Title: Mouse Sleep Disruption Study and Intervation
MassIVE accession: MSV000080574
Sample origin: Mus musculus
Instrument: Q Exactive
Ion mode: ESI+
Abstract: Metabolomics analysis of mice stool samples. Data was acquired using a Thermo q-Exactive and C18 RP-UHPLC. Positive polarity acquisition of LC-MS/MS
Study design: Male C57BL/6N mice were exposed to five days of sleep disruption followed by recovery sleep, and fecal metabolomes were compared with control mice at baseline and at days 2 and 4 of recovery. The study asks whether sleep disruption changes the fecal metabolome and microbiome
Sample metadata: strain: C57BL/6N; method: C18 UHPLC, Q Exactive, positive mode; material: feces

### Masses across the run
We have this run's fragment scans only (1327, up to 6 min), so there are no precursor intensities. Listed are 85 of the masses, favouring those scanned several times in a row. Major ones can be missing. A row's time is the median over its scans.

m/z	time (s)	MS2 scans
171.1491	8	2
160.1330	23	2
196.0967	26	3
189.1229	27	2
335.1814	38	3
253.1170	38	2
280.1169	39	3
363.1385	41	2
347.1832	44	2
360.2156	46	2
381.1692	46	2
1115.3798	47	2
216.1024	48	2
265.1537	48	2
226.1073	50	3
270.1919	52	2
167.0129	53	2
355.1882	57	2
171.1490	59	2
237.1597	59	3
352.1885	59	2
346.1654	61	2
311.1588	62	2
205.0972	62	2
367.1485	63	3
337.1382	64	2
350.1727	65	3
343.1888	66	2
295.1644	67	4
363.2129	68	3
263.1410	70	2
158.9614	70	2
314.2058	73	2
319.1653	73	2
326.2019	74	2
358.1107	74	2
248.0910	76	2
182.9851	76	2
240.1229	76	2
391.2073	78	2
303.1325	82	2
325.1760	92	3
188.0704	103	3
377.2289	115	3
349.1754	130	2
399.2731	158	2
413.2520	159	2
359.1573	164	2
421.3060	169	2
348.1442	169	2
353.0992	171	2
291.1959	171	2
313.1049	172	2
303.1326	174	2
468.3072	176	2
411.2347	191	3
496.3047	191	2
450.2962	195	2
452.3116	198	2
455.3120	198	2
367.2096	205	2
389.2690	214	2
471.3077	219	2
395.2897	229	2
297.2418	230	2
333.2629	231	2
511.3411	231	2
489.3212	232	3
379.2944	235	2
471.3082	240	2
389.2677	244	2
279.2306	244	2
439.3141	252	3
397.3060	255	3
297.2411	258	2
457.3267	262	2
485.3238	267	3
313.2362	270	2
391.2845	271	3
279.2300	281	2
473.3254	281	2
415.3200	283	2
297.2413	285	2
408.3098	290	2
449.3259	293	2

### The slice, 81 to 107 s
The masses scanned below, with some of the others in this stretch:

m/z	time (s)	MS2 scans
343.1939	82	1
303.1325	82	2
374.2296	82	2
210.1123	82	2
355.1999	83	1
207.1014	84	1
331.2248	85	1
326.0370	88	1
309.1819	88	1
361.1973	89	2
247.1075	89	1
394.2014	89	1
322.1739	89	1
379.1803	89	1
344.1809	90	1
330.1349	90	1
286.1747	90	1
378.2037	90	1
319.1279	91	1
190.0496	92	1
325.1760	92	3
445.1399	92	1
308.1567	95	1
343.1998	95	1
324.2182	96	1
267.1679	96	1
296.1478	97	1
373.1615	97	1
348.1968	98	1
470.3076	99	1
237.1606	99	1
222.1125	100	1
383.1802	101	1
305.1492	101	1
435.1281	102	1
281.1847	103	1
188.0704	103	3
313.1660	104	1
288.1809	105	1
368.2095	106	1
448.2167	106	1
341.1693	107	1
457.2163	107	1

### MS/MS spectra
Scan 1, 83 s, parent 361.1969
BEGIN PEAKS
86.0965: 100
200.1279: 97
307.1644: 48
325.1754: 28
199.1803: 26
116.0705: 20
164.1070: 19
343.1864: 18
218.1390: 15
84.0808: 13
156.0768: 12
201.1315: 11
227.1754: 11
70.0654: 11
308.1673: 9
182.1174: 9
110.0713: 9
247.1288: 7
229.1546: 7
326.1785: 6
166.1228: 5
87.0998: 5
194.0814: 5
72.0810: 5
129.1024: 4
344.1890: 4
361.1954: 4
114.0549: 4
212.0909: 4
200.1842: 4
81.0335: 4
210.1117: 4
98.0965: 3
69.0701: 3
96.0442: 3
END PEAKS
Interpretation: Ion C16H29N2O7+, likely [M+H]+ of C16H28N2O7; structure open. Confidence 0.90. Class: Carboxylic acids and derivatives.
Fragment ions:
361.1954 precursor
343.1864 C16H27N2O6+ loss of H2O
325.1754 C16H25N2O5+ loss of 2 H2O
307.1644 C16H23N2O4+ loss of 3 H2O
247.1288 C10H19N2O5+
229.1546 C11H21N2O3+
227.1754 C12H23N2O2+
218.1390 C10H20NO4+
200.1279 C10H18NO3+
199.1803 C11H23N2O+
194.0814 C10H12NO3+
182.1174 C10H16NO2+
166.1228 C10H16NO+
164.1070 C10H14NO+
129.1024 C6H13N2O+
116.0705 C5H10NO2+
114.0549 C5H8NO2+
86.0965 C5H12N+
84.0808 C5H10N+
72.0810 C4H10N+
70.0654 C4H8N+

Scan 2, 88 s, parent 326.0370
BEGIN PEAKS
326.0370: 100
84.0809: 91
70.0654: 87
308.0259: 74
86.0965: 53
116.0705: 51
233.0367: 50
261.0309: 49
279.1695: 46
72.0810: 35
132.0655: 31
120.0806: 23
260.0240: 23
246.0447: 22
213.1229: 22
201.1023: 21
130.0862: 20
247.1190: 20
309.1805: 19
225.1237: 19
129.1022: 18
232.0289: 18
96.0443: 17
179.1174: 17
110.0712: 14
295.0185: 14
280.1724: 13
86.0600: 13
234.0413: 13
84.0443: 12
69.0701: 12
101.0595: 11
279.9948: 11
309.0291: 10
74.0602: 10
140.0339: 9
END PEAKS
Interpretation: Best ion formula, uncertain: C11H12N5O3S2+.

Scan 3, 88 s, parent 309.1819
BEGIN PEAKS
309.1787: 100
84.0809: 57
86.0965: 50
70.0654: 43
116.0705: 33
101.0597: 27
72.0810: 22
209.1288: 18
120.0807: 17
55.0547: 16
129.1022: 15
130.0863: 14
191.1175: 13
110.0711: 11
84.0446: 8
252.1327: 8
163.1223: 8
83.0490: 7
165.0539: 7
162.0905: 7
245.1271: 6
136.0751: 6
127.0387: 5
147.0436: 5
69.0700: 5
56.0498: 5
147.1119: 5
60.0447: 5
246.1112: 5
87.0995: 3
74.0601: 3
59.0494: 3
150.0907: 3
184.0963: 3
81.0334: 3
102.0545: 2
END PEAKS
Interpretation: Ion C16H25N2O4+, likely [M+H]+ of C16H24N2O4; structure open. Confidence 0.71.
Fragment ions:
309.1787 precursor
246.1112 C14H16NO3+
245.1271 C14H17N2O2+
209.1288 C11H17N2O2+
191.1175 C11H15N2O+
184.0963 C9H14NO3+
165.0539 C9H9O3+
163.1223 C10H15N2+
162.0905 C10H12NO+
150.0907 C9H12NO+
147.1119 C6H15N2O2+
147.0436 C9H7O2+
136.0751 C8H10NO+
129.1022 C6H13N2O+
127.0387 C6H7O3+
120.0807 C8H10N+
116.0705 C5H10NO2+
102.0545 C4H8NO2+
101.0597 C5H9O2+
86.0965 C5H12N+
84.0809 C5H10N+
84.0446 C4H6NO+
83.0490 C5H7O+
81.0334 C5H5O+
74.0601 C3H8NO+
72.0810 C4H10N+
70.0654 C4H8N+
69.0700 C5H9+
60.0447 C2H6NO+
59.0494 C3H7O+
56.0498 C3H6N+
55.0547 C4H7+

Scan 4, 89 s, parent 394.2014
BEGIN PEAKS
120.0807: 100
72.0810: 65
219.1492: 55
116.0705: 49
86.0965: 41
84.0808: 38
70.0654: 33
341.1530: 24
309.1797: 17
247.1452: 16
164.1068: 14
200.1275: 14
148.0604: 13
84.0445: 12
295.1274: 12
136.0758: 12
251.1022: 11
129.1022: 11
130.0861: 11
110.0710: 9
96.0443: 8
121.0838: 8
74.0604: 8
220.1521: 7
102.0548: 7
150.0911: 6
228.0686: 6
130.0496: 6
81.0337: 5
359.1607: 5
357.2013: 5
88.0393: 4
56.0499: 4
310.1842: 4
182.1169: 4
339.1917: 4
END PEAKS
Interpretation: Candidate ion formulas, none certain: C16H32N3O6S+ 0.10. Small ions: 130.0496 C5H8NO3+, 120.0807 C8H10N+, 116.0705 C5H10NO2+, 102.0548 C4H8NO2+, 86.0965 C5H12N+, 84.0808 C5H10N+, 84.0445 C4H6NO+, 74.0604 C3H8NO+, 72.0810 C4H10N+, 70.0654 C4H8N+. Commonly read as 120.0807 (phenylalanine immonium), 86.0965 (leucine or isoleucine immonium), 84.0808 (lysine or pipecolate immonium), though other structures fit.

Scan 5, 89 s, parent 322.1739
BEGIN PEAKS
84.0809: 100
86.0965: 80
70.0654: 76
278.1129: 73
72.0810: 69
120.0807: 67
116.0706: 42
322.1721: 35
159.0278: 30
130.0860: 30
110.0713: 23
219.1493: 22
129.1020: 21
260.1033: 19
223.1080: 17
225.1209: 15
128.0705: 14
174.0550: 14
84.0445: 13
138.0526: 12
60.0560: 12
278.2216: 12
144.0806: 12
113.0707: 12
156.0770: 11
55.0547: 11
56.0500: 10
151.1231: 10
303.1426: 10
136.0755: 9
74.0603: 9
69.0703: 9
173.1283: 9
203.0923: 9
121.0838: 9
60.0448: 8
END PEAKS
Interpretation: [M+H]+ of C16H23N3O4; a weak lead is Val-Phe-Gly, CC(C)C(N)C(=O)NC(Cc1ccccc1)C(=O)NCC(=O)O or something close to it. This scan alone may not settle the call. Confidence 0.54.
Fragment ions:
322.1721 precursor
278.1129 C13H16N3O4+ loss of C3H8
260.1033 C13H14N3O3+
223.1080 C11H15N2O3+ loss of C5H9NO
219.1493 C13H19N2O+
174.0550 C10H8NO2+
173.1283 C8H17N2O2+
159.0278 C4H5N3O4+•
156.0770 C6H10N3O2+
151.1231 C9H15N2+
144.0806 C10H10N+
136.0755 C8H10NO+
129.1020 C6H13N2O+
128.0705 C6H10NO2+
120.0807 C8H10N+
116.0706 C5H10NO2+
113.0707 C5H9N2O+
110.0713 C5H8N3+
86.0965 C5H12N+
84.0809 C5H10N+
84.0445 C4H6NO+
74.0603 C3H8NO+
72.0810 C4H10N+
70.0654 C4H8N+
69.0703 C5H9+
60.0448 C2H6NO+
56.0500 C3H6N+
55.0547 C4H7+

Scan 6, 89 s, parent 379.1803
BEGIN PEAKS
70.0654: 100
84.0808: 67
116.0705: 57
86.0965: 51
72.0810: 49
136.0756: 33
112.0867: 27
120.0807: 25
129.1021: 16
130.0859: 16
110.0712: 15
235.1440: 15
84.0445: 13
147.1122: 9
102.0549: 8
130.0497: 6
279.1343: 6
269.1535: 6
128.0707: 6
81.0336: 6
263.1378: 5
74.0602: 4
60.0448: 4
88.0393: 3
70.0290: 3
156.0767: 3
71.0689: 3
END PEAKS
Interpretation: Best ion formula, uncertain: C17H28N2NaO6+. Another ion of the same compound would help confirm this. Confidence 0.76.
Fragment ions:
279.1343 C14H19N2O4+
147.1122 C6H15N2O2+
136.0756 C8H10NO+
130.0497 C5H8NO3+
129.1021 C6H13N2O+
128.0707 C6H10NO2+
120.0807 C8H10N+
116.0705 C5H10NO2+
102.0549 C4H8NO2+
86.0965 C5H12N+
84.0808 C5H10N+
84.0445 C4H6NO+
81.0336 C5H5O+
72.0810 C4H10N+
70.0654 C4H8N+

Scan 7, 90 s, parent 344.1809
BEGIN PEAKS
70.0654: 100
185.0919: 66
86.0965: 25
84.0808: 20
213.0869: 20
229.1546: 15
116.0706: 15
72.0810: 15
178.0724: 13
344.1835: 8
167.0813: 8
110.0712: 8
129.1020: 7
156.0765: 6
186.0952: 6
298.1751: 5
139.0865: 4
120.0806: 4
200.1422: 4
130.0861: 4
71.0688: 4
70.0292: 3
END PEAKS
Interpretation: [M+H]+ of C15H25N3O6; a weak lead is Asp-Pro-Ile, CCC(C)C(NC(=O)C1CCCN1C(=O)C(N)CC(=O)O)C(=O)O or something close to it. Confidence 0.51.
Candidates for C15H25N3O6 [M+H]+, with the chance of each:
0.25 Asp-Pro-Ile, CCC(C)C(NC(=O)C1CCCN1C(=O)C(N)CC(=O)O)C(=O)O
0.05 Asp-Pro-Leu, CC(C)CC(NC(=O)C1CCCN1C(=O)C(N)CC(=O)O)C(=O)O
0.04 Asp-Ile-Pro, CCC(C)C(NC(=O)C(N)CC(=O)O)C(=O)N1CCCC1C(=O)O
0.03 Pro-Asp-Ile, CCC(C)C(NC(=O)C(CC(=O)O)NC(=O)C1CCCN1)C(=O)O
0.63 none of these
Fragment ions:
344.1835 precursor
298.1751 C14H24N3O4+ loss of CH2O2
229.1546 C11H21N2O3+
213.0869 C9H13N2O4+
185.0919 C8H13N2O3+
178.0724 C9H10N2O2+•
167.0813 C8H11N2O2+
156.0765 C6H10N3O2+
139.0865 C7H11N2O+
129.1020 C6H13N2O+
120.0806 C8H10N+
116.0706 C5H10NO2+
110.0712 C5H8N3+
86.0965 C5H12N+
84.0808 C5H10N+
72.0810 C4H10N+
70.0654 C4H8N+

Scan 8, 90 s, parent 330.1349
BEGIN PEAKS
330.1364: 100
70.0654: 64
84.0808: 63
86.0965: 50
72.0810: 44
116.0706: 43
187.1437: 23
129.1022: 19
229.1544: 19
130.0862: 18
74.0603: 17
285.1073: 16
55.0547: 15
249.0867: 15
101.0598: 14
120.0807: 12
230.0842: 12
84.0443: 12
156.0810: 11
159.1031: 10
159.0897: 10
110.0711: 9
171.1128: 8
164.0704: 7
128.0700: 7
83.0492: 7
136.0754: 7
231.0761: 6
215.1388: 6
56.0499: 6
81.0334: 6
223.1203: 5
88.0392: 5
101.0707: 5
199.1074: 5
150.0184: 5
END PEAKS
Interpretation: Small ions: 156.0810 C11H10N+, 120.0807 C8H10N+, 116.0706 C5H10NO2+, 101.0707 C4H9N2O+, 88.0392 C3H6NO2+, 86.0965 C5H12N+, 84.0808 C5H10N+, 84.0443 C4H6NO+, 74.0603 C3H8NO+, 72.0810 C4H10N+, 70.0654 C4H8N+, 56.0499 C3H6N+, 55.0547 C4H7+. Commonly read as 120.0807 (phenylalanine immonium), 86.0965 (leucine or isoleucine immonium), 84.0808 (lysine or pipecolate immonium), though other structures fit.

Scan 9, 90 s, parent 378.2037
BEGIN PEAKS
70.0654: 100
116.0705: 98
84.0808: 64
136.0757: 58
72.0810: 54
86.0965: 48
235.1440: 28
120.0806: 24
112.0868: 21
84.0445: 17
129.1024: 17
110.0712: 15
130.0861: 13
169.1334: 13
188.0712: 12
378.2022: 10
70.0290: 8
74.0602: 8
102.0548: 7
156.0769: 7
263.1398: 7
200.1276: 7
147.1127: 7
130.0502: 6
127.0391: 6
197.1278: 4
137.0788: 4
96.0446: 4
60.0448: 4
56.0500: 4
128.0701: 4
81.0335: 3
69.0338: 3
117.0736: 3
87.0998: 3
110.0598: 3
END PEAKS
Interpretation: Ion C19H28N3O5+, likely [M+H]+ of C19H27N3O5; structure open. Confidence 0.92. Class: Carboxylic acids and derivatives. This scan alone may not settle the call.
Candidates for C19H27N3O5 [M+H]+, with the chance of each:
0.25 Val-Tyr-Pro, CC(C)C(N)C(=O)NC(Cc1ccc(O)cc1)C(=O)N1CCCC1C(=O)O
0.18 Tyr-Val-Pro, CC(C)C(NC(=O)C(N)Cc1ccc(O)cc1)C(=O)N1CCCC1C(=O)O
0.57 none of these
Fragment ions:
378.2022 precursor
263.1398 C14H19N2O3+
235.1440 C13H19N2O2+
200.1276 C10H18NO3+
197.1278 C10H17N2O2+
188.0712 C11H10NO2+
169.1334 C9H17N2O+
156.0769 C6H10N3O2+
147.1127 C6H15N2O2+
136.0757 C8H10NO+
130.0502 C5H8NO3+
129.1024 C6H13N2O+
127.0391 C6H7O3+
120.0806 C8H10N+
116.0705 C5H10NO2+
112.0868 C5H10N3+
110.0712 C5H8N3+
102.0548 C4H8NO2+
86.0965 C5H12N+
84.0808 C5H10N+
84.0445 C4H6NO+
74.0602 C3H8NO+
72.0810 C4H10N+
70.0654 C4H8N+
70.0290 C3H4NO+

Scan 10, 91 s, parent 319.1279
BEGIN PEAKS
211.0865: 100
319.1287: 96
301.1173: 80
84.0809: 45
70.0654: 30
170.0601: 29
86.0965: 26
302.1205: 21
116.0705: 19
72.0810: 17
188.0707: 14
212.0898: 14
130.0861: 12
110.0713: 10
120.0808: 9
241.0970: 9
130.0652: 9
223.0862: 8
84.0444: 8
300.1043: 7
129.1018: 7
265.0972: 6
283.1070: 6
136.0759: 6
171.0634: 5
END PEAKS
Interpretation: Ion C16H19N2O5+, likely [M+H]+ of C16H18N2O5; structure open. Confidence 0.78.
Candidates for C16H18N2O5 [M+H]+, with the chance of each:
0.11 1-(9H-pyrido[3,4-b]indol-1-yl)pentane-1,2,3,4,5-pentol, OCC(O)C(O)C(O)C(O)c1nccc2c1[nH]c1ccccc12 (in silico)
0.06 OCc1cc2c([nH]c3ccccc32)c(C(O)C(O)C(O)CO)n1
0.04 1-(1H-perimidin-2-yl)pentane-1,2,3,4,5-pentol, OCC(O)C(O)C(O)C(O)C1=Nc2cccc3cccc(c23)N1
0.79 none of these
Fragment ions:
319.1287 precursor
301.1173 C16H17N2O4+ loss of H2O
283.1070 C16H15N2O3+ loss of 2 H2O
265.0972 C16H13N2O2+ loss of 3 H2O
241.0970 C14H13N2O2+ loss of C2H6O3
223.0862 C14H11N2O+
211.0865 C13H11N2O+
188.0707 C11H10NO2+
170.0601 C11H8NO+
136.0759 C8H10NO+
130.0652 C9H8N+
129.1018 C6H13N2O+
120.0808 C8H10N+
116.0705 C5H10NO2+
86.0965 C5H12N+
84.0809 C5H10N+
84.0444 C4H6NO+
72.0810 C4H10N+
70.0654 C4H8N+

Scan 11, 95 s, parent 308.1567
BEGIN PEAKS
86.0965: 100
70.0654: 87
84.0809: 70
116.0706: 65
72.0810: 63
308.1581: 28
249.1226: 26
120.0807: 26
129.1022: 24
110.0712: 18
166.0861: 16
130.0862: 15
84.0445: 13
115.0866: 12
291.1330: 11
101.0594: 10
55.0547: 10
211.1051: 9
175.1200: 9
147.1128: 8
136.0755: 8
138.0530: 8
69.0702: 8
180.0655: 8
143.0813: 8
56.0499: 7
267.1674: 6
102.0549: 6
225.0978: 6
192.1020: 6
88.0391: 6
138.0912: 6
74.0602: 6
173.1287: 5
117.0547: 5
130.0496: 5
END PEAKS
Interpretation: Ion C13H23N3NaO4+, likely [M+Na]+ of C13H23N3O4; structure open. This scan alone may not settle the call. Confidence 0.77.
Fragment ions:
308.1581 precursor
291.1330 C13H20N2NaO4+ loss of NH3
211.1051 C8H16N2NaO3+ loss of C5H7NO
192.1020 C11H14NO2+
180.0655 C9H10NO3+
175.1200 C9H16N2Na+
166.0861 C9H12NO2+
147.1128 C6H15N2O2+
143.0813 C6H11N2O2+
138.0912 C8H12NO+
138.0530 C5H9NNaO2+
136.0755 C8H10NO+
130.0496 C5H8NO3+
129.1022 C6H13N2O+
120.0807 C8H10N+
117.0547 C5H9O3+
116.0706 C5H10NO2+
115.0866 C5H11N2O+
110.0712 C5H8N3+
102.0549 C4H8NO2+
101.0594 C5H9O2+
88.0391 C3H6NO2+
86.0965 C5H12N+
84.0809 C5H10N+
84.0445 C4H6NO+
74.0602 C3H8NO+
72.0810 C4H10N+
70.0654 C4H8N+
69.0702 C5H9+
56.0499 C3H6N+
55.0547 C4H7+

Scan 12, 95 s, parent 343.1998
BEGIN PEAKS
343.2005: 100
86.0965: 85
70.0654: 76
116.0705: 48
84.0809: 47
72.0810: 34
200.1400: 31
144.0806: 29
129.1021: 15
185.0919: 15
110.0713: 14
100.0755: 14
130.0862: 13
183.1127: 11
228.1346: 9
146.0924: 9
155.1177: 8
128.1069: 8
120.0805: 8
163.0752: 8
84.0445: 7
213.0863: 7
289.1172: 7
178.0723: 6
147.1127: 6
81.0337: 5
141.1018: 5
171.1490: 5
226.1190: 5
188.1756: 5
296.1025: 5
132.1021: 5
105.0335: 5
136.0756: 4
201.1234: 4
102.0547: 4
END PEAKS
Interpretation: Candidate ion formulas, none certain: C20H27N2O3+ 0.34. Small ions: 144.0806 C10H10N+, 120.0805 C8H10N+, 116.0705 C5H10NO2+, 102.0547 C4H8NO2+, 86.0965 C5H12N+, 84.0809 C5H10N+, 84.0445 C4H6NO+, 72.0810 C4H10N+, 70.0654 C4H8N+. Commonly read as 86.0965 (leucine or isoleucine immonium), 84.0809 (lysine or pipecolate immonium), 70.0654 (proline immonium), though other structures fit.

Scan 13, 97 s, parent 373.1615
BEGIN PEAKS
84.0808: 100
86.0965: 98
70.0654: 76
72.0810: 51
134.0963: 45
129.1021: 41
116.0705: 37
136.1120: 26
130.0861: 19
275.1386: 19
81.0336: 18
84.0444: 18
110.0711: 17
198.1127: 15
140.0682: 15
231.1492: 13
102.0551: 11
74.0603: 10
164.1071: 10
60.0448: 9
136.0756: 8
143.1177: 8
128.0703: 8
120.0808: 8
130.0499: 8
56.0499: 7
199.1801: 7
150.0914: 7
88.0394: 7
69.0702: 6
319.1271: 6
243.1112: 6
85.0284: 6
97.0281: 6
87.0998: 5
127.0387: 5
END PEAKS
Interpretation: Small ions: 136.1120 C9H14N+, 134.0963 C9H12N+, 130.0499 C5H8NO3+, 120.0808 C8H10N+, 116.0705 C5H10NO2+, 102.0551 C4H8NO2+, 88.0394 C3H6NO2+, 86.0965 C5H12N+, 85.0284 C4H5O2+, 84.0808 C5H10N+, 84.0444 C4H6NO+, 74.0603 C3H8NO+, 72.0810 C4H10N+, 70.0654 C4H8N+, 69.0702 C5H9+, 60.0448 C2H6NO+, 56.0499 C3H6N+. Commonly read as 86.0965 (leucine or isoleucine immonium), 84.0808 (lysine or pipecolate immonium), 84.0444 (glutamate or glutamine fragment), though other structures fit.

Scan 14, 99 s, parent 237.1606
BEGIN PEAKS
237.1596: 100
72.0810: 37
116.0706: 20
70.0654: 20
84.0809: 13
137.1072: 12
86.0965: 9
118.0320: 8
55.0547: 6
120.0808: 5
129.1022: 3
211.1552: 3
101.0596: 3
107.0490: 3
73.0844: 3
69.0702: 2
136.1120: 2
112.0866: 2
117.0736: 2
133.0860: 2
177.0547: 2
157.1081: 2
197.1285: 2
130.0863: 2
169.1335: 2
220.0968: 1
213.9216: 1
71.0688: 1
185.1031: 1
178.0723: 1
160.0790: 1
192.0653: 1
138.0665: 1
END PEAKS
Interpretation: Best ion formula, uncertain: C13H21N2O2+. Confidence 0.74.
Fragment ions:
237.1596 precursor
197.1285 C10H17N2O2+ loss of C3H4
169.1335 C9H17N2O+ loss of C4H4O
137.1072 C8H13N2+
136.1120 C9H14N+
129.1022 C6H13N2O+
120.0808 C8H10N+
116.0706 C5H10NO2+
107.0490 C7H7O+
101.0596 C5H9O2+
86.0965 C5H12N+
84.0809 C5H10N+
72.0810 C4H10N+
70.0654 C4H8N+
69.0702 C5H9+
55.0547 C4H7+

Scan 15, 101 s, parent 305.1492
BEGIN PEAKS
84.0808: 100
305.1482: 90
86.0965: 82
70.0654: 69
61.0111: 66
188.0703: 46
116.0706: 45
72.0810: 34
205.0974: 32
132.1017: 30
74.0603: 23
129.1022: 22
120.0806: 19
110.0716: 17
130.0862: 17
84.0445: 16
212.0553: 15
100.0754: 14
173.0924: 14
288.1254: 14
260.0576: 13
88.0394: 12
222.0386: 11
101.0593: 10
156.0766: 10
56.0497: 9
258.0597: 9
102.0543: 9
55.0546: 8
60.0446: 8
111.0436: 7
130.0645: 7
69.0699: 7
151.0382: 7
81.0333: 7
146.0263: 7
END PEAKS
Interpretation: Ion C16H21N2O4+, likely [M+H]+ of C16H20N2O4; structure open. Confidence 0.82.
Fragment ions:
305.1482 precursor
205.0974 C11H13N2O2+
188.0703 C11H10NO2+
173.0924 C7H13N2O3+
151.0382 C8H7O3+
132.1017 C6H14NO2+
130.0645 C9H8N+
129.1022 C6H13N2O+
120.0806 C8H10N+
116.0706 C5H10NO2+
111.0436 C6H7O2+
102.0543 C4H8NO2+
101.0593 C5H9O2+
100.0754 C5H10NO+
88.0394 C3H6NO2+
86.0965 C5H12N+
84.0808 C5H10N+
84.0445 C4H6NO+
81.0333 C5H5O+
74.0603 C3H8NO+
72.0810 C4H10N+
70.0654 C4H8N+
69.0699 C5H9+
60.0446 C2H6NO+
56.0497 C3H6N+
55.0546 C4H7+

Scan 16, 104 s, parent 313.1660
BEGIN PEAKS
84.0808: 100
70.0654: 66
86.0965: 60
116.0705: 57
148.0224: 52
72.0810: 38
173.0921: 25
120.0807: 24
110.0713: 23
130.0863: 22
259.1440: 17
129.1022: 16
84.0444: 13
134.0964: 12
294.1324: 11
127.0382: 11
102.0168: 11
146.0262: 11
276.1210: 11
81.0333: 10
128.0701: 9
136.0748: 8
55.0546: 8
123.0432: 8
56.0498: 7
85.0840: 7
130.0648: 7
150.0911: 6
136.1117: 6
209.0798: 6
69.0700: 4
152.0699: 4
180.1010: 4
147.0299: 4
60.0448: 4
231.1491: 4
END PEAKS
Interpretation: Candidate ion formulas, none certain: C17H21N4O2+ 0.12. Small ions: 136.1117 C9H14N+, 134.0964 C9H12N+, 130.0648 C9H8N+, 120.0807 C8H10N+, 116.0705 C5H10NO2+, 86.0965 C5H12N+, 84.0808 C5H10N+, 84.0444 C4H6NO+, 72.0810 C4H10N+, 70.0654 C4H8N+, 56.0498 C3H6N+, 55.0546 C4H7+. Commonly read as 120.0807 (phenylalanine immonium), 86.0965 (leucine or isoleucine immonium), 84.0808 (lysine or pipecolate immonium), though other structures fit.

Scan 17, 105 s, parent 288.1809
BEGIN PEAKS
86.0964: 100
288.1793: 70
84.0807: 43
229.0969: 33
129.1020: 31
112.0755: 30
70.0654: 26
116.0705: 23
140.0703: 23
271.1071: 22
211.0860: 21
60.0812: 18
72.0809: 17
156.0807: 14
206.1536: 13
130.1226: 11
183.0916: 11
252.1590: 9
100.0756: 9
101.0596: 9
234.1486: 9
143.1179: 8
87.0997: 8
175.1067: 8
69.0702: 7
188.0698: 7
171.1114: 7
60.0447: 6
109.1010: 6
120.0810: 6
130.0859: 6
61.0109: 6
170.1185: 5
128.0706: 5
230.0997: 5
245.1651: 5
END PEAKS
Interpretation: Ion C14H26NO5+, likely [M+H]+ of C14H25NO5; structure open. This scan alone may not settle the call. Confidence 0.76.
Fragment ions:
288.1793 precursor
252.1590 C14H22NO3+ loss of 2 H2O
234.1486 C14H20NO2+ loss of 3 H2O
206.1536 C13H20NO+
170.1185 C9H16NO2+
156.0807 C11H10N+
140.0703 C7H10NO2+
130.1226 C7H16NO+
128.0706 C6H10NO2+
120.0810 C8H10N+
116.0705 C5H10NO2+
112.0755 C6H10NO+
109.1010 C8H13+
101.0596 C5H9O2+
100.0756 C5H10NO+
86.0964 C5H12N+
84.0807 C5H10N+
72.0809 C4H10N+
70.0654 C4H8N+
69.0702 C5H9+
60.0812 C3H10N+
60.0447 C2H6NO+

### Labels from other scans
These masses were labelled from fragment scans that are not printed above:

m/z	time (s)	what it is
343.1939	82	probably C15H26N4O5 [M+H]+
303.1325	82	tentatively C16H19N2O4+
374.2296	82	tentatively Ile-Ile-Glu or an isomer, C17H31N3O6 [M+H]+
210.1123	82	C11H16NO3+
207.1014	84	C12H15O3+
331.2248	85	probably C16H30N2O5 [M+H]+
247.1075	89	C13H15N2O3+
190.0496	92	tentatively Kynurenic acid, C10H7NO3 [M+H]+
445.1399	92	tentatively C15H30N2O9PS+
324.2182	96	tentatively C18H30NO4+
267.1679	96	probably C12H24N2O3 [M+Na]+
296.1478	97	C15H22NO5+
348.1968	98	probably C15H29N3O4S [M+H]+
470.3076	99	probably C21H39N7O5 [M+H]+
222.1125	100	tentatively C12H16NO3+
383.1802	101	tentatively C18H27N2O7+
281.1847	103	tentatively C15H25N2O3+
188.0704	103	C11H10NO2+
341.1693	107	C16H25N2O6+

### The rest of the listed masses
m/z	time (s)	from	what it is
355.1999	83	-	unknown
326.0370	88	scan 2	tentatively C11H12N5O3S2+
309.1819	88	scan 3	probably C16H24N2O4 [M+H]+
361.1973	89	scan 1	probably C16H28N2O7 [M+H]+
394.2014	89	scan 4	unknown
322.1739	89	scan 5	tentatively Val-Phe-Gly or an isomer, C16H23N3O4 [M+H]+
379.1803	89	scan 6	tentatively C17H28N2NaO6+
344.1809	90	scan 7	tentatively Asp-Pro-Ile or an isomer, C15H25N3O6 [M+H]+
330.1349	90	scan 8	unknown
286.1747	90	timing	probably [M+H]+ of the molecule that gives 308.1567 (C13H23N3O4)
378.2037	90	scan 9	probably C19H27N3O5 [M+H]+
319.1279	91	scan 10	probably C16H18N2O5 [M+H]+
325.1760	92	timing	probably [M+H-2H2O]+ of the molecule that gives 361.1973 (C16H28N2O7)
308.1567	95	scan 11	probably C13H23N3O4 [M+Na]+
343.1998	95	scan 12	unknown
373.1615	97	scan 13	unknown
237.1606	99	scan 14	tentatively C13H21N2O2+
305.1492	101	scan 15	probably C16H20N2O4 [M+H]+
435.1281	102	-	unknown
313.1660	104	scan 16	unknown
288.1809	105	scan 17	probably C14H25NO5 [M+H]+
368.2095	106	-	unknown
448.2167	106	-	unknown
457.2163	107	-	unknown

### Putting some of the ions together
- At 89 s, 2 masses probably come from one molecule, C16H28N2O7: 361.1973 [M+H]+ and 325.1760 [M+H-2H2O]+.
- At 95 s, 2 masses probably come from one molecule, C13H23N3O4: 308.1567 [M+Na]+ and 286.1747 [M+H]+.